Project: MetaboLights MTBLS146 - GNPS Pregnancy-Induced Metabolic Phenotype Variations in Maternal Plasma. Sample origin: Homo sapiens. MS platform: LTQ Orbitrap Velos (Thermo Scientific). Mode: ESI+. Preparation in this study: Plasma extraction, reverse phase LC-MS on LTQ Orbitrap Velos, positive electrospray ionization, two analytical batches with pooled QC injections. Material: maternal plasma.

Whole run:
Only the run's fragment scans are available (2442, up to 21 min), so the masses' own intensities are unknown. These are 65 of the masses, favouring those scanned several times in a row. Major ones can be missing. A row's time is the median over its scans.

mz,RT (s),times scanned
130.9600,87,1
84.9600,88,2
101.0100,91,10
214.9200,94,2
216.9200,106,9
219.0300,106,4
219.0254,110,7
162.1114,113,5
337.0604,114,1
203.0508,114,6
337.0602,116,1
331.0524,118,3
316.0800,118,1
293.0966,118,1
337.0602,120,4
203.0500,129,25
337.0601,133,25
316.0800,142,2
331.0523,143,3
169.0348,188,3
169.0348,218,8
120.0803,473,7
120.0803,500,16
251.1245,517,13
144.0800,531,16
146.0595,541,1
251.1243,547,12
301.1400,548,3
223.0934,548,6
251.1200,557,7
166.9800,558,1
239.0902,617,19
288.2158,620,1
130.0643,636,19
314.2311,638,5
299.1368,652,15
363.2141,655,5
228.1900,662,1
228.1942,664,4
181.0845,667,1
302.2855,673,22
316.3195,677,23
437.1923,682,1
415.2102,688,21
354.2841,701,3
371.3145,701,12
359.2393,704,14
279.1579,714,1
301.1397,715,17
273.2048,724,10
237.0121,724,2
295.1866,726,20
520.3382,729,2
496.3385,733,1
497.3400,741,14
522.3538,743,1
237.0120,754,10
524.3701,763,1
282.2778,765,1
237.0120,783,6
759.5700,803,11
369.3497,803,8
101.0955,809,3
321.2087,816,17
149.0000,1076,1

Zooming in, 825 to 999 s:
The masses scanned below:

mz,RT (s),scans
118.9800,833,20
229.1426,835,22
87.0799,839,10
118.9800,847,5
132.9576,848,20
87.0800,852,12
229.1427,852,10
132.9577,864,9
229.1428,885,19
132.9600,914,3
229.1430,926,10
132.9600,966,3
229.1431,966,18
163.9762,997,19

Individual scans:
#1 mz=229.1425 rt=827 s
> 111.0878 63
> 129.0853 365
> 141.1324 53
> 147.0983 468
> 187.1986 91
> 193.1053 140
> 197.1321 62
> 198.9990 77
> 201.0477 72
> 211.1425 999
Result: Best ion formula, uncertain: C12H21O4+. This scan alone may not settle the call. Some main peaks are unassigned, so the spectrum may be mixed.

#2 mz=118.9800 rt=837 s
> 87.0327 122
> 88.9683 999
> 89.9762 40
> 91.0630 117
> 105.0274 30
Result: Reads as inorganic or metal-containing ion. This scan alone may not settle the call. (p = 0.78)

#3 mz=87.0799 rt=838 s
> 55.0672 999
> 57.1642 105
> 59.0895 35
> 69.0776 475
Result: Best ion formula, uncertain: C5H11O+. Some main peaks are unassigned, so the spectrum may be mixed.

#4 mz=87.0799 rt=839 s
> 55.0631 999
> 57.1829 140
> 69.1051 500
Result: Best ion formula, uncertain: C5H11O+. This scan alone may not settle the call. Some main peaks are unassigned, so the spectrum may be mixed.

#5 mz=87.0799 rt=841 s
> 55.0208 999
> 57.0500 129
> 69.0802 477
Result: Best ion formula, uncertain: C5H11O+. This scan alone may not settle the call. Some main peaks are unassigned, so the spectrum may be mixed.

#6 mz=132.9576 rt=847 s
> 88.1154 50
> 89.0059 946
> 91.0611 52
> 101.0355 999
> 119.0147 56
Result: Reads as inorganic or metal-containing ion. This scan alone may not settle the call. (p = 0.70)

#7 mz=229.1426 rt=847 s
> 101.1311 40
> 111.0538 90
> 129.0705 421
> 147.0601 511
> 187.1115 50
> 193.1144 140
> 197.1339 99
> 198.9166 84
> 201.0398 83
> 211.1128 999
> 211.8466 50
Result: Best ion formula, uncertain: C12H21O4+. This scan alone may not settle the call. Some main peaks are unassigned, so the spectrum may be mixed.

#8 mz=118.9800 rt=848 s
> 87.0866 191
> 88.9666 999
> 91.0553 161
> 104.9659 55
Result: Reads as inorganic or metal-containing ion. This scan alone may not settle the call. (p = 0.78)

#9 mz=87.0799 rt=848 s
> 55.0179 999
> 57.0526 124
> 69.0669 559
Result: Best ion formula, uncertain: C5H11O+. This scan alone may not settle the call. Some main peaks are unassigned, so the spectrum may be mixed.

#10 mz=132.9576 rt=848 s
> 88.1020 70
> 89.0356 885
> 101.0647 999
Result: Reads as inorganic or metal-containing ion. This scan alone may not settle the call. (p = 0.68)

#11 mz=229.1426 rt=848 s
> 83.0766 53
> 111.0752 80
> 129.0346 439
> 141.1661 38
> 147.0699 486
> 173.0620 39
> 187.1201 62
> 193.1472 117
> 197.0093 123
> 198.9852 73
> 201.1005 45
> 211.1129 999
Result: Ion formula C12H21O4+; adduct and structure open. This scan alone may not settle the call. Some main peaks are unassigned, so the spectrum may be mixed.

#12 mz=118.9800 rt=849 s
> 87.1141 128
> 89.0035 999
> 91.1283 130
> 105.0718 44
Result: Reads as inorganic or metal-containing ion. This scan alone may not settle the call. (p = 0.78)

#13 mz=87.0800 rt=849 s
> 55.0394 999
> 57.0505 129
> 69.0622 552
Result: Best ion formula, uncertain: C5H11O+. This scan alone may not settle the call. Some main peaks are unassigned, so the spectrum may be mixed.

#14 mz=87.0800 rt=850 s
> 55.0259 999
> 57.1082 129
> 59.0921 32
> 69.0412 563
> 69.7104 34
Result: Ion formula C5H11O+; adduct and structure open. This scan alone may not settle the call. Some main peaks are unassigned, so the spectrum may be mixed.

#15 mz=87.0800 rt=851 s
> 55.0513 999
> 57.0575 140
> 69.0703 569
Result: Likely formula C5H10O ([M+H]+, ion C5H11O+). Some main peaks are unassigned, so the spectrum may be mixed.

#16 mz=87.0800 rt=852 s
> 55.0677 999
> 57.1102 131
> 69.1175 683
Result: Best ion formula, uncertain: C5H11O+. Some main peaks are unassigned, so the spectrum may be mixed.

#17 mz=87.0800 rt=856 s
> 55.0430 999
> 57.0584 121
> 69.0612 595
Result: Best ion formula, uncertain: C5H11O+. This scan alone may not settle the call. Some main peaks are unassigned, so the spectrum may be mixed.

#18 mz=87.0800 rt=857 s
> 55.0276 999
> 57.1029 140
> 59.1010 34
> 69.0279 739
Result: Ion formula C5H11O+; adduct and structure open. This scan alone may not settle the call. Some main peaks are unassigned, so the spectrum may be mixed.

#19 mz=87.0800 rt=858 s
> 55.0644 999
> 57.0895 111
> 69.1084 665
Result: Ion formula C5H11O+; adduct and structure open. This scan alone may not settle the call. Some main peaks are unassigned, so the spectrum may be mixed.

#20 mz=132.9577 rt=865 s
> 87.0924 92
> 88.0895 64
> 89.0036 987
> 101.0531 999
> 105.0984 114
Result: Reads as inorganic or metal-containing ion. This scan alone may not settle the call. (p = 0.70)

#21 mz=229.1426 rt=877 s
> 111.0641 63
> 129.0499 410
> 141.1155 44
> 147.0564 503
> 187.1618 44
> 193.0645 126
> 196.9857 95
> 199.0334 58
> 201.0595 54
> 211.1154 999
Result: Best ion formula, uncertain: C12H21O4+. This scan alone may not settle the call. Some main peaks are unassigned, so the spectrum may be mixed.

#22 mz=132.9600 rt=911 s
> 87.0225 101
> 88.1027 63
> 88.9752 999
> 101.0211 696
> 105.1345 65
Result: Reads as inorganic or metal-containing ion. This scan alone may not settle the call. (p = 0.78)

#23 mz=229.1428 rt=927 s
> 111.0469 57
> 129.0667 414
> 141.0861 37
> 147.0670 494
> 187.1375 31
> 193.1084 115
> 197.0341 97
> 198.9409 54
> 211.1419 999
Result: Best ion formula, uncertain: C12H21O4+. This scan alone may not settle the call. Some main peaks are unassigned, so the spectrum may be mixed.

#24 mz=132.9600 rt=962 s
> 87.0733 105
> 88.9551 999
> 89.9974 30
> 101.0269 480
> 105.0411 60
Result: Reads as inorganic or metal-containing ion. This scan alone may not settle the call. (p = 0.78)

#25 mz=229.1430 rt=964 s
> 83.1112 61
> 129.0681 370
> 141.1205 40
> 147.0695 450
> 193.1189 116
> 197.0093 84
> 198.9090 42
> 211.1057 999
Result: Best ion formula, uncertain: C12H21O4+. This scan alone may not settle the call. Some main peaks are unassigned, so the spectrum may be mixed.

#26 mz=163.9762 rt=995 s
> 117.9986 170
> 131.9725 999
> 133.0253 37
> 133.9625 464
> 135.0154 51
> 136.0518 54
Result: Reads as inorganic or metal-containing ion. This scan alone may not settle the call. (p = 0.71)

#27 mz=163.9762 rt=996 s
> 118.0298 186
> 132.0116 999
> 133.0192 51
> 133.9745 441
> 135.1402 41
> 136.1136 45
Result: Reads as inorganic or metal-containing ion. This scan alone may not settle the call. (p = 0.74)

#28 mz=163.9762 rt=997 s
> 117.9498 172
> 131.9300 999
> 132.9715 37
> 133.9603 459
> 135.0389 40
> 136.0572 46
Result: Reads as inorganic or metal-containing ion. This scan alone may not settle the call. (p = 0.71)

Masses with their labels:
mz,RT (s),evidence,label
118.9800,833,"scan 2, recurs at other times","probably an inorganic or metal-containing ion (perhaps background, or a peak's tail)"
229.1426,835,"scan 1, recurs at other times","tentatively C12H21O4+ (the spectrum may be mixed) (perhaps background, or a peak's tail)"
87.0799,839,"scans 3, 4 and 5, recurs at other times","tentatively C5H11O+ (the spectrum may be mixed) (perhaps background, or a peak's tail)"
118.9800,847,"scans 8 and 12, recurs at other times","probably an inorganic or metal-containing ion (perhaps background, or a peak's tail)"
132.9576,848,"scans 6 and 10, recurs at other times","probably an inorganic or metal-containing ion (perhaps background, or a peak's tail)"
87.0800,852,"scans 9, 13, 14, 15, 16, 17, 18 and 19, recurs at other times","probably C5H10O [M+H]+ (the spectrum may be mixed) (perhaps background, or a peak's tail)"
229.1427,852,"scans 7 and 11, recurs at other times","tentatively C12H21O4+ (the spectrum may be mixed) (perhaps background, or a peak's tail)"
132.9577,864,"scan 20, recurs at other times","probably an inorganic or metal-containing ion (perhaps background, or a peak's tail)"
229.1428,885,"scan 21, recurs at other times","tentatively C12H21O4+ (the spectrum may be mixed) (perhaps background, or a peak's tail)"
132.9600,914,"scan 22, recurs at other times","probably an inorganic or metal-containing ion (perhaps background, or a peak's tail)"
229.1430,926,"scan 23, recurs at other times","tentatively C12H21O4+ (the spectrum may be mixed) (perhaps background, or a peak's tail)"
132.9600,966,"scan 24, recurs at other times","probably an inorganic or metal-containing ion (perhaps background, or a peak's tail)"
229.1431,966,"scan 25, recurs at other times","tentatively C12H21O4+ (the spectrum may be mixed) (perhaps background, or a peak's tail)"
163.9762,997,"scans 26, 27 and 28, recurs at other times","probably an inorganic or metal-containing ion (perhaps background, or a peak's tail)"